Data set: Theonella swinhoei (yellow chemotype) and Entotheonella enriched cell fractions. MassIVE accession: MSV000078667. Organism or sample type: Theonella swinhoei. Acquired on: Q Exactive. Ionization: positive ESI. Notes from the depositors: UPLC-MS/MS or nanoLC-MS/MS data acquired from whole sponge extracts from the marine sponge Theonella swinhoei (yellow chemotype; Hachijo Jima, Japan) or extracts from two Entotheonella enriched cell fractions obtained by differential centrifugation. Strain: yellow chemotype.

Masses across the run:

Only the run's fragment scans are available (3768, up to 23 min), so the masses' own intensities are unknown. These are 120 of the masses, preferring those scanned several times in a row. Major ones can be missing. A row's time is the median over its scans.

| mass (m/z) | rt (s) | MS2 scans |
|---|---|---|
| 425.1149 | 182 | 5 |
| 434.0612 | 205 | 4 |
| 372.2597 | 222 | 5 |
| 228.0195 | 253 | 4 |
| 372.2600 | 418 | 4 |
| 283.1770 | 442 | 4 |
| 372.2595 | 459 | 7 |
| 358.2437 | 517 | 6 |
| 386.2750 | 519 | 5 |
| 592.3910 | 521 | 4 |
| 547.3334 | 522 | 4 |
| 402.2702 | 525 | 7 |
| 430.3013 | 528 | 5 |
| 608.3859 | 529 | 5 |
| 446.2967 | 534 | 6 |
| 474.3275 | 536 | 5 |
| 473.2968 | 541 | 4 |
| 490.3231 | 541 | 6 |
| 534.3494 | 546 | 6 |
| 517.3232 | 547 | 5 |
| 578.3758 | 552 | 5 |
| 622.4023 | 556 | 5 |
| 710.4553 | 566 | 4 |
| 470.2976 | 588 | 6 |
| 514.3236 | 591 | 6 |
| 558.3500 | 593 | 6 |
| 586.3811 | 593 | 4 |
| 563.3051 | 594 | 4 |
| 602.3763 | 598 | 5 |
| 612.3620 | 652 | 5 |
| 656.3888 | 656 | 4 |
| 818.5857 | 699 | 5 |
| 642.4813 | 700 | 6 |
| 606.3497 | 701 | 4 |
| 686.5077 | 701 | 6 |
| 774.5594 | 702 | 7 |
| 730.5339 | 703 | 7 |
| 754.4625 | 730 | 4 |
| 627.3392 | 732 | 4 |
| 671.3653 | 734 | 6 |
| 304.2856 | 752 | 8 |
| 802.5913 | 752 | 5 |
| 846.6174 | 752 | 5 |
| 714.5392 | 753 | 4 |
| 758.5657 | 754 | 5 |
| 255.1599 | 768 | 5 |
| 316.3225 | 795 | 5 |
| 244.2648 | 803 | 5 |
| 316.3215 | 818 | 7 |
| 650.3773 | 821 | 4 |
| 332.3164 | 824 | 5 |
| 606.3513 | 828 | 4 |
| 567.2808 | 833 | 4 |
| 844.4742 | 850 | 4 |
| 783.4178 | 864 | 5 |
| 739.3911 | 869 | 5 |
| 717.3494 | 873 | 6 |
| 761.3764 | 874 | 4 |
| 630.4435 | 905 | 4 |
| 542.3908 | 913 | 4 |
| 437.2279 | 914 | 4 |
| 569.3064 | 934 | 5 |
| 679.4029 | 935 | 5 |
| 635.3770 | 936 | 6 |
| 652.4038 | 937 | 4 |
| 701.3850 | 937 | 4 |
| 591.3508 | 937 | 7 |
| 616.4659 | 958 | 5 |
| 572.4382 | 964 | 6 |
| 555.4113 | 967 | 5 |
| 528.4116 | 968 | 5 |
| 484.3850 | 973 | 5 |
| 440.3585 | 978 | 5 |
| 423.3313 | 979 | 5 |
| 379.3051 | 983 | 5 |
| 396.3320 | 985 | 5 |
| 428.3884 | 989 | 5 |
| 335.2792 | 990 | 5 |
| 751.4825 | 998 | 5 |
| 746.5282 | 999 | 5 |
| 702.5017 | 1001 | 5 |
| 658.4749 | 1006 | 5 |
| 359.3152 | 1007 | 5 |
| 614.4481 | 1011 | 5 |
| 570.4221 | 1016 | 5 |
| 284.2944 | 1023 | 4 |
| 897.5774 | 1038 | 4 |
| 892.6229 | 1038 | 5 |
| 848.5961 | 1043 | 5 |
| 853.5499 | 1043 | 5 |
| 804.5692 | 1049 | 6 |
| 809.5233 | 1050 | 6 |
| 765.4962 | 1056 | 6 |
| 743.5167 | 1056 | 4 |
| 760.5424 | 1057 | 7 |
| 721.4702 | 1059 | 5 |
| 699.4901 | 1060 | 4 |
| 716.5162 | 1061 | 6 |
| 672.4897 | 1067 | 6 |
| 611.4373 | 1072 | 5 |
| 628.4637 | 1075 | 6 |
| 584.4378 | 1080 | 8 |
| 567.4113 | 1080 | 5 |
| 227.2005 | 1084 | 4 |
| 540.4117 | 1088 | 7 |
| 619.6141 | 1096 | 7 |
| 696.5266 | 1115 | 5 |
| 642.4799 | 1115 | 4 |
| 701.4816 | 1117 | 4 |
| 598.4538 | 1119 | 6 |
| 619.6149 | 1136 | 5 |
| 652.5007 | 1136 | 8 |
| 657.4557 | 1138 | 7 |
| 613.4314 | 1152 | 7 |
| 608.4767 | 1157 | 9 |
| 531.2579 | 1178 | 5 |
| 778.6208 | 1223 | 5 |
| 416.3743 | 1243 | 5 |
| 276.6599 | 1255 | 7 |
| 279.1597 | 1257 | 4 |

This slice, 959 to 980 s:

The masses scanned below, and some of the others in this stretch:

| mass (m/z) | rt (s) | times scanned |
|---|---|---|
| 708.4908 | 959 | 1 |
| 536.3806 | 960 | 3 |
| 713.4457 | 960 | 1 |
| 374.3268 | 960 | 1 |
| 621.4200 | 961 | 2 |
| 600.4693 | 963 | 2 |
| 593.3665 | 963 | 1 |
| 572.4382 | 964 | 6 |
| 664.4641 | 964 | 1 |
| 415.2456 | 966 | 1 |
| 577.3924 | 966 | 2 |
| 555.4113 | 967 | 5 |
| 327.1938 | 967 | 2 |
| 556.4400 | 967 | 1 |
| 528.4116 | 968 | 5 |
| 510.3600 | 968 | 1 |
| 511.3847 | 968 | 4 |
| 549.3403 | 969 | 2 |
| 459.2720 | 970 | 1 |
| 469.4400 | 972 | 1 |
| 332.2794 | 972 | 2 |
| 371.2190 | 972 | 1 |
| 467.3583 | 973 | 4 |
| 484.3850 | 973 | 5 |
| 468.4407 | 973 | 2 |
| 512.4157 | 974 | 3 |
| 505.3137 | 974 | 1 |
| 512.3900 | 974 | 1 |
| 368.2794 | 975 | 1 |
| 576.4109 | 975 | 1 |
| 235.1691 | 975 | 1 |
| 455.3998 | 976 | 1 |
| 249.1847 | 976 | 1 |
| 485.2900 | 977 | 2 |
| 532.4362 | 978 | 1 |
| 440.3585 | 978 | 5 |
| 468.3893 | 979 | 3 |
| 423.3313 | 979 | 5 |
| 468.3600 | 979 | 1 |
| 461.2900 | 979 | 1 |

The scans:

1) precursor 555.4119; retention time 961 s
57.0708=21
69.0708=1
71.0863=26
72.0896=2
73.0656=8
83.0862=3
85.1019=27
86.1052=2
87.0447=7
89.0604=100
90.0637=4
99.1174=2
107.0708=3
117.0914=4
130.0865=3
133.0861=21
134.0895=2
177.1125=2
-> Tentatively CCCCCCCCCCOCCOCCOCCOCCOCCOCCOCCOCCOCCO or a related isomer (C28H58O10, [M+H]+). Estimated probability 0.52.

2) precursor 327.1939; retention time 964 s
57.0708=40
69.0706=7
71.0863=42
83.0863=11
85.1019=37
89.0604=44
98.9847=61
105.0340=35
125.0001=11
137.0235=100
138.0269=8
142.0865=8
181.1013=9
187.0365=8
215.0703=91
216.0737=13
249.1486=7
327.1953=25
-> Small ions: 89.0604 C4H9O2+, 85.1019 C6H13+, 83.0863 C6H11+, 71.0863 C5H11+, 57.0708 C4H9+. Often a marker: 89.0604 (polyethylene glycol unit); isomers are possible.

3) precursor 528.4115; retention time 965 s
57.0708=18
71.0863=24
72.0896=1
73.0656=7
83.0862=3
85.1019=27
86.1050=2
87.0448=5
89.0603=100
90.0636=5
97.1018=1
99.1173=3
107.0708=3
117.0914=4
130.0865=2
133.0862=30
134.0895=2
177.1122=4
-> Tentatively CCCCCCCCCCOCCOCCOCCOCCOCCOCCOCCOCCO or a related isomer (C26H54O9, [M+NH4]+). Estimated probability 0.52. Class: Organooxygen compounds.

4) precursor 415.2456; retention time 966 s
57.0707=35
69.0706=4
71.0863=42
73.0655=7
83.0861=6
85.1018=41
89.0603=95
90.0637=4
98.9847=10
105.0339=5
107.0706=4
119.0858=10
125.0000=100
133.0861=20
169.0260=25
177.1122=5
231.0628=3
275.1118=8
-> Likely CCCCCCCCCCOCCOCCOCCOCCOP(=O)(O)O or a close isomer (C18H39O8P, [M+H]+). Estimated probability 0.72. Class: Organic phosphoric acids and derivatives.

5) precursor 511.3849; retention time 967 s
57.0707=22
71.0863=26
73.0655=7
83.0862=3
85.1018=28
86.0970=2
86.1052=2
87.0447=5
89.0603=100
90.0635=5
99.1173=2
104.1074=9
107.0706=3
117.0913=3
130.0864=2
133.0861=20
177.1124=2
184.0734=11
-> Comes out with scan 3, and together they fit one molecule, C26H54O9, as [M+NH4]+ there and [M+H]+ here. Peaks explained: 89.0603 C4H9O2+, 85.1018 C6H13+, 71.0863 C5H11+. Tentatively CCCCCCCCCCOCCOCCOCCOCCOCCOCCOCCOCCO or a related isomer (C26H54O9, [M+H]+). Estimated probability 0.64.

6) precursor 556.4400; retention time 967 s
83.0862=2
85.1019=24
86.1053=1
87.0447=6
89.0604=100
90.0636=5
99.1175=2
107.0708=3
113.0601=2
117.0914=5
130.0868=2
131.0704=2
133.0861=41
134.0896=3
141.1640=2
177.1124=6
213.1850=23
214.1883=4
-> Assigned ions: 213.1850 C13H25O2+, 177.1124 C8H17O4+, 117.0914 C6H13O2+, 89.0604 C4H9O2+, 87.0447 C4H7O2+, 85.1019 C6H13+. Tentatively Octaethylene glycol monododecyl ether, CCCCCCCCCCCCOCCOCCOCCOCCOCCOCCOCCOCCO or a related isomer (C28H58O9, [M+NH4]+). Estimated probability 0.55. Class: Organooxygen compounds.

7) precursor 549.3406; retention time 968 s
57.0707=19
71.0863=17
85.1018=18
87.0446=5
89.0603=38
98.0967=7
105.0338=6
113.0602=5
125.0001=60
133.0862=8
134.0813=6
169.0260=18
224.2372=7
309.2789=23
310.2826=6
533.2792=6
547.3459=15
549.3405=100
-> Appears at about the same time as scan 3, and the two masses fit one molecule, C26H54O9, as [M+NH4]+ there and [M+K]+ here. Tentatively CCCCCCCCCCOCCOCCOCCOCCOCCOCCOCCOCCO or a related isomer (C26H54O9, [M+K]+). Estimated probability 0.51. Class: Organooxygen compounds. This ion alone may not settle the call.

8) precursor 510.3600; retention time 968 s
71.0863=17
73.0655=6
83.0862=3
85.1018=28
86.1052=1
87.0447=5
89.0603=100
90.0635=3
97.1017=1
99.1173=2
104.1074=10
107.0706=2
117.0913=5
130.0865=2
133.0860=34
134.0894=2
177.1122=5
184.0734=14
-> Small ions: 104.1074 C5H14NO+, 89.0603 C4H9O2+, 85.1018 C6H13+, 73.0655 C4H9O+, 71.0863 C5H11+. Often a marker: 89.0603 (polyethylene glycol unit); isomers are possible.

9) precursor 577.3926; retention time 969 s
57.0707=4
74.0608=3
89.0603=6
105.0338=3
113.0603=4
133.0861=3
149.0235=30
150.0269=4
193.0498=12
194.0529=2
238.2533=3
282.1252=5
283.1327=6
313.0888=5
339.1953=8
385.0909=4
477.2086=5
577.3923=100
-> Comes out with scan 1, and together they fit one molecule, C28H58O10, as [M+H]+ there and [M+Na]+ here. So this ion is probably C28H58NaO10+.

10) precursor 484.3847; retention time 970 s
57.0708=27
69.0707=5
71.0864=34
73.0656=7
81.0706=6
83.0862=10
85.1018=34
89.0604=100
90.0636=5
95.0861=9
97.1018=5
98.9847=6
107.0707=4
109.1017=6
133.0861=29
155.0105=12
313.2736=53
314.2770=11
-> Tentatively CCCCCCCCCCOCCOCCOCCOCCOCCOCCOCCO or a related isomer (C24H50O8, [M+NH4]+). Estimated probability 0.63.

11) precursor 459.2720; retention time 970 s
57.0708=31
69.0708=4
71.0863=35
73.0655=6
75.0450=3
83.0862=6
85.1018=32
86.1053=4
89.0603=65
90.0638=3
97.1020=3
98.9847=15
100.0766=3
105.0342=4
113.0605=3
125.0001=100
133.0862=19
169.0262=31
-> Fragments: 125.0001 C2H6O4P+, 89.0603 C4H9O2+. Ion formula probably C20H44O9P+. Estimated probability 0.83.

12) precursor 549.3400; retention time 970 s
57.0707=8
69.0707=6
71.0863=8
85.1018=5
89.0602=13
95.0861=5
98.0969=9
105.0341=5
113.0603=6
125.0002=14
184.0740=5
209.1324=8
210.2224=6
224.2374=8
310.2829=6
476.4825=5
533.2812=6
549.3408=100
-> Comes out with scan 3, and the two masses fit one molecule, C26H54O9, as [M+NH4]+ there and [M+K]+ here. From this scan alone: Small ions: 98.0969 C6H12N+, 89.0602 C4H9O2+, 71.0863 C5H11+, 69.0707 C5H9+, 57.0707 C4H9+. Often a marker: 89.0602 (polyethylene glycol unit); isomers are possible.

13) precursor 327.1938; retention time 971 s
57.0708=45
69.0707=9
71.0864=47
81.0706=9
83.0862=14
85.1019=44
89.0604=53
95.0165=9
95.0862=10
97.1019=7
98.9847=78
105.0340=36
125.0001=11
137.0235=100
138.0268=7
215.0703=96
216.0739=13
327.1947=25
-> Small ions: 89.0604 C4H9O2+, 85.1019 C6H13+, 83.0862 C6H11+, 71.0864 C5H11+, 57.0708 C4H9+. Often a marker: 89.0604 (polyethylene glycol unit); isomers are possible.

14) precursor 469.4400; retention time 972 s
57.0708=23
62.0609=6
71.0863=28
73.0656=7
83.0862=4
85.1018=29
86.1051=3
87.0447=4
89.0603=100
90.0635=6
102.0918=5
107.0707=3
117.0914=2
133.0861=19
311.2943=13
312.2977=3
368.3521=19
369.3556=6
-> Small ions: 89.0603 C4H9O2+, 85.1018 C6H13+, 73.0656 C4H9O+, 71.0863 C5H11+, 57.0708 C4H9+. Often a marker: 89.0603 (polyethylene glycol unit); isomers are possible.

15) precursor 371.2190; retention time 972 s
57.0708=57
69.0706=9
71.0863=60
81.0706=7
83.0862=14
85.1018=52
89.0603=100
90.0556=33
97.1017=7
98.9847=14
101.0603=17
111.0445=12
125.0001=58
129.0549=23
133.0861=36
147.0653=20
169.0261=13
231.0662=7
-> Fragment formulas: 129.0549 C6H9O3+, 125.0001 C2H6O4P+, 89.0603 C4H9O2+, 85.1018 C6H13+, 71.0863 C5H11+, 57.0708 C4H9+. Likely formula C16H35O7P ([M+H]+, ion C16H36O7P+). Estimated probability 0.93. Class: Organic phosphoric acids and derivatives.
Possible structures for C16H35O7P [M+H]+ (probability):
- 2-[2-(2-decoxyethoxy)ethoxy]ethyl dihydrogen phosphate, CCCCCCCCCCOCCOCCOCCOP(=O)(O)O (in silico) (21%)
- other (79%)

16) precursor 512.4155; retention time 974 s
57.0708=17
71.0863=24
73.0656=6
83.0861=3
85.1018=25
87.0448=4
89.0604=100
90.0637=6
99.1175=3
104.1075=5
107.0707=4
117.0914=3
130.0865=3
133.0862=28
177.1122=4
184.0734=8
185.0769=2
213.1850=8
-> Peaks explained: 89.0604 C4H9O2+, 85.1018 C6H13+, 71.0863 C5H11+. Tentatively Dodecylheptaglycol, CCCCCCCCCCCCOCCOCCOCCOCCOCCOCCOCCO or a related isomer (C26H54O8, [M+NH4]+). Estimated probability 0.52. Class: Organooxygen compounds.
Possible structures for C26H54O8 [M+NH4]+ (probability):
- Dodecylheptaglycol, CCCCCCCCCCCCOCCOCCOCCOCCOCCOCCOCCO (32%)
- other (68%)

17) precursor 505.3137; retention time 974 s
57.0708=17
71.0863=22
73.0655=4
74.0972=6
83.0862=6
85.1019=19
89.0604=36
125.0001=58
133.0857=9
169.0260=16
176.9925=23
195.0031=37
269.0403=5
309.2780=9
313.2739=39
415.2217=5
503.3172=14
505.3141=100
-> Appears at about the same time as scan 10, and together they fit one molecule, C24H50O8, as [M+NH4]+ there and [M+K]+ here. Tentatively CCCCCCCCCCOCCOCCOCCOCCOCCOCCOCCO or a related isomer (C24H50O8, [M+K]+). Estimated probability 0.54. Class: Organooxygen compounds. This ion alone may not settle the call.

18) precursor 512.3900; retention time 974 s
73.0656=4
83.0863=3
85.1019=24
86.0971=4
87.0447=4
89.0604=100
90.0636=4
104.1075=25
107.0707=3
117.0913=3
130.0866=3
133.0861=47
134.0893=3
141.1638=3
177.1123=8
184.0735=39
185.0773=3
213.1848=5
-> Small ions: 104.1075 C5H14NO+, 89.0604 C4H9O2+, 85.1019 C6H13+. Often a marker: 104.1075 (choline), 89.0604 (polyethylene glycol unit); isomers are possible.

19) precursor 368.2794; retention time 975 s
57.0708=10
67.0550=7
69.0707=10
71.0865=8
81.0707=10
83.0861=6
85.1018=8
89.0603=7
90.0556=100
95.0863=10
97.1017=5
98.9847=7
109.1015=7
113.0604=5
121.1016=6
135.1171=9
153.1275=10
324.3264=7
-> Assigned ions: 90.0556 C3H8NO2+, 69.0707 C5H9+, 57.0708 C4H9+. Ion formula C21H38NO4+; adduct and structure open. Estimated probability 1.00. Class: Carboxylic acids and derivatives.

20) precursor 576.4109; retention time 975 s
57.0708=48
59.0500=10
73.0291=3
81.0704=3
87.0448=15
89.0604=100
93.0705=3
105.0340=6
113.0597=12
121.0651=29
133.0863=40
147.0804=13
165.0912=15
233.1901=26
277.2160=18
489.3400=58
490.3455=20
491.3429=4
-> Tentatively Anapoe-X-114, CC(C)(C)CC(C)(C)c1ccc(OCCOCCOCCOCCOCCOCCOCCOCCO)cc1 or a related isomer (C30H54O9, [M+NH4]+). Estimated probability 0.52. Class: Benzene and substituted derivatives.
Possible structures for C30H54O9 [M+NH4]+ (probability):
- Anapoe-X-114, CC(C)(C)CC(C)(C)c1ccc(OCCOCCOCCOCCOCCOCCOCCOCCO)cc1 (40%)
- other (60%)

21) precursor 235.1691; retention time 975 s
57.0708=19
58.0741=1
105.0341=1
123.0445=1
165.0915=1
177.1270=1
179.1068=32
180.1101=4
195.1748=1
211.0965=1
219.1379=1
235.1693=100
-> Losses from the precursor: C4H8 to 179.1068. Likely 3,5-Ditert-butyl-4-hydroxybenzaldehyde, CC(C)(C)c1cc(C=O)cc(C(C)(C)C)c1O (C15H22O2, [M+H]+). Estimated probability 0.88.
Possible structures for C15H22O2 [M+H]+ (probability):
- 3,5-Ditert-butyl-4-hydroxybenzaldehyde, CC(C)(C)c1cc(C=O)cc(C(C)(C)C)c1O (88%)
- 3,5-Di-tert-butylsalicylaldehyde, CC(C)(C)c1cc(C=O)c(O)c(C(C)(C)C)c1 (6%)
- other (6%)

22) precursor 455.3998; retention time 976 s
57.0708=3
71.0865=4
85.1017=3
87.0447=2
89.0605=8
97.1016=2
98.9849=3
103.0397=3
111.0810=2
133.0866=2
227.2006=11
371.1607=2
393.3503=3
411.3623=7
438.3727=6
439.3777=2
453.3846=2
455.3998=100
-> Losses from the precursor: NH3 to 438.3727. Small ions: 103.0397 C4H7O3+, 89.0605 C4H9O2+, 85.1017 C6H13+, 71.0865 C5H11+, 57.0708 C4H9+. Often a marker: 89.0605 (polyethylene glycol unit); isomers are possible.

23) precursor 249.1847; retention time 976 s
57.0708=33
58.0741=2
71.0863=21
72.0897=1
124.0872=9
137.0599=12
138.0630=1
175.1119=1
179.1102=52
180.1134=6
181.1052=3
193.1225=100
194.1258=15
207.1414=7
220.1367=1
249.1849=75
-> Losses from the precursor: C4H8 to 193.1225. Small ions: 71.0863 C5H11+, 57.0708 C4H9+.

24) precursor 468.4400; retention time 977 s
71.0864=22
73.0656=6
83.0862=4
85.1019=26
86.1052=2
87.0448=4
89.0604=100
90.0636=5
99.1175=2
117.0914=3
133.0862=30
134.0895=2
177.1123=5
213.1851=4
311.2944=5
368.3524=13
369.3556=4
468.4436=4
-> Ion formula probably C29H58NO3+. Estimated probability 0.68.

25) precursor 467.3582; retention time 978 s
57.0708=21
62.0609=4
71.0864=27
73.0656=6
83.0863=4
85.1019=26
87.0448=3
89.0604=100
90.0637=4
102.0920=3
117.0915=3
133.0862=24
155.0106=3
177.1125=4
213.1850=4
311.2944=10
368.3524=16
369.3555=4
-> Elutes with scan 10, and together they fit one molecule, C24H50O8, as [M+NH4]+ there and [M+H]+ here. Tentatively CCCCCCCCCCOCCOCCOCCOCCOCCOCCOCCO or a related isomer (C24H50O8, [M+H]+). Estimated probability 0.54.

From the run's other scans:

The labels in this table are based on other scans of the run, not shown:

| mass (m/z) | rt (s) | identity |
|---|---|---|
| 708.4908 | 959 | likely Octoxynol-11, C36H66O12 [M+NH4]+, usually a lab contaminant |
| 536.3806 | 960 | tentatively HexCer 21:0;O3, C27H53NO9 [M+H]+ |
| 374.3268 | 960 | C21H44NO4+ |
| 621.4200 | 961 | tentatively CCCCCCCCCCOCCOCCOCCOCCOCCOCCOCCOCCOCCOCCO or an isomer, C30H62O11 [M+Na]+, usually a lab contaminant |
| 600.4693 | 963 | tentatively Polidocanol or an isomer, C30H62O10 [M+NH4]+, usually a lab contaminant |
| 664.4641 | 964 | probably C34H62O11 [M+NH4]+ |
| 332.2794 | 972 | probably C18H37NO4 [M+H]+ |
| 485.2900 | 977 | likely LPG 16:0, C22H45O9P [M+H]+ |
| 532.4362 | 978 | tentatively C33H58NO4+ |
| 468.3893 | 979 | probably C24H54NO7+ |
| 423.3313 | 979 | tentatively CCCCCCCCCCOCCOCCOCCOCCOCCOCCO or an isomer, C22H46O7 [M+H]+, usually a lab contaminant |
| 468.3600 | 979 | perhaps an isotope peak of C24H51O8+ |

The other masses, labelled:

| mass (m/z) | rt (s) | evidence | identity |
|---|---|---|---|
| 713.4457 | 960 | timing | probably [M+Na]+ of the molecule that gives 708.4908 (likely Octoxynol-11), usually a lab contaminant |
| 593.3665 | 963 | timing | probably [M+K]+ of the molecule that gives 555.4113 (tentatively CCCCCCCCCCOCCOCCOCCOCCOCCOCCOCCOCCOCCO or an isomer), usually a lab contaminant |
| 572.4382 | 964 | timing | probably [M+NH4]+ of the molecule that gives 555.4113 (tentatively CCCCCCCCCCOCCOCCOCCOCCOCCOCCOCCOCCOCCO or an isomer), usually a lab contaminant |
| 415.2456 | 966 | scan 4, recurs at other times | likely CCCCCCCCCCOCCOCCOCCOCCOP(=O)(O)O or an isomer, C18H39O8P [M+H]+, usually a lab contaminant (perhaps background, or a peak's tail) |
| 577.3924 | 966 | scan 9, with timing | probably [M+Na]+ of the molecule that gives 555.4113 (tentatively CCCCCCCCCCOCCOCCOCCOCCOCCOCCOCCOCCOCCO or an isomer), usually a lab contaminant |
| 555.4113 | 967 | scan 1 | tentatively CCCCCCCCCCOCCOCCOCCOCCOCCOCCOCCOCCOCCO or an isomer, C28H58O10 [M+H]+, usually a lab contaminant |
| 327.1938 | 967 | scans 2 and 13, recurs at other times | unlabelled (perhaps background, or a peak's tail) |
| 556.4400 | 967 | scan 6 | tentatively Octaethylene glycol monododecyl ether or an isomer, C28H58O9 [M+NH4]+, usually a lab contaminant |
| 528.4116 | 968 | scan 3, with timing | probably [M+NH4]+ of the molecule that gives 511.3847 (tentatively CCCCCCCCCCOCCOCCOCCOCCOCCOCCOCCOCCO or an isomer), usually a lab contaminant |
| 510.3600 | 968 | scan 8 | unlabelled |
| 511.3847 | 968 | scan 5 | tentatively CCCCCCCCCCOCCOCCOCCOCCOCCOCCOCCOCCO or an isomer, C26H54O9 [M+H]+, usually a lab contaminant |
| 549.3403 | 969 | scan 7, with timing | probably [M+K]+ of the molecule that gives 511.3847 (tentatively CCCCCCCCCCOCCOCCOCCOCCOCCOCCOCCOCCO or an isomer), usually a lab contaminant |
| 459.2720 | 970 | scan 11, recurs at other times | tentatively C20H44O9P+ (perhaps background, or a peak's tail) |
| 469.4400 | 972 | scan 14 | unlabelled |
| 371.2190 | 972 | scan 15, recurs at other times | probably C16H35O7P [M+H]+ (perhaps background, or a peak's tail) |
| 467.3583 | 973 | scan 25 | tentatively CCCCCCCCCCOCCOCCOCCOCCOCCOCCOCCO or an isomer, C24H50O8 [M+H]+, usually a lab contaminant |
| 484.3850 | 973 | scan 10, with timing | probably [M+NH4]+ of the molecule that gives 467.3583 (tentatively CCCCCCCCCCOCCOCCOCCOCCOCCOCCOCCO or an isomer), usually a lab contaminant |
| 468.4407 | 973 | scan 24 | tentatively C29H58NO3+ |
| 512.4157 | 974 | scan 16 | tentatively Dodecylheptaglycol or an isomer, C26H54O8 [M+NH4]+, usually a lab contaminant |
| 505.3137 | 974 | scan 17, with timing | probably [M+K]+ of the molecule that gives 467.3583 (tentatively CCCCCCCCCCOCCOCCOCCOCCOCCOCCOCCO or an isomer), usually a lab contaminant |
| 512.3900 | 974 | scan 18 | unlabelled |
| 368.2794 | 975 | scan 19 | C21H38NO4+ |
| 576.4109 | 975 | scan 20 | tentatively Anapoe-X-114 or an isomer, C30H54O9 [M+NH4]+, usually a lab contaminant |
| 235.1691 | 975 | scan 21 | likely 3,5-Ditert-butyl-4-hydroxybenzaldehyde, C15H22O2 [M+H]+, usually a lab contaminant |
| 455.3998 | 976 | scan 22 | unlabelled |
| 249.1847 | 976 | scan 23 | unlabelled |
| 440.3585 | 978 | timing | probably [M+NH4]+ of the molecule that gives 423.3313 (tentatively CCCCCCCCCCOCCOCCOCCOCCOCCOCCO or an isomer), usually a lab contaminant |
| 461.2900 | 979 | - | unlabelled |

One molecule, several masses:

- At 959 s, 2 masses probably come from one molecule, likely Octoxynol-11 (C36H66O12), usually a lab contaminant: 708.4908 [M+NH4]+ and 713.4457 [M+Na]+.
- At 967 s, 4 masses probably come from one molecule, tentatively CCCCCCCCCCOCCOCCOCCOCCOCCOCCOCCOCCOCCO or an isomer (C28H58O10), usually a lab contaminant: 555.4113 [M+H]+, 577.3924 [M+Na]+, 572.4382 [M+NH4]+ and 593.3665 [M+K]+.
- At 968 s, 3 masses probably come from one molecule, tentatively CCCCCCCCCCOCCOCCOCCOCCOCCOCCOCCOCCO or an isomer (C26H54O9), usually a lab contaminant: 511.3847 [M+H]+, 528.4116 [M+NH4]+ and 549.3403 [M+K]+.
- At 973 s, 3 masses probably come from one molecule, tentatively CCCCCCCCCCOCCOCCOCCOCCOCCOCCOCCO or an isomer (C24H50O8), usually a lab contaminant: 467.3583 [M+H]+, 484.3850 [M+NH4]+ and 505.3137 [M+K]+.
- At 979 s, 2 masses probably come from one molecule, tentatively CCCCCCCCCCOCCOCCOCCOCCOCCOCCO or an isomer (C22H46O7), usually a lab contaminant: 423.3313 [M+H]+ and 440.3585 [M+NH4]+.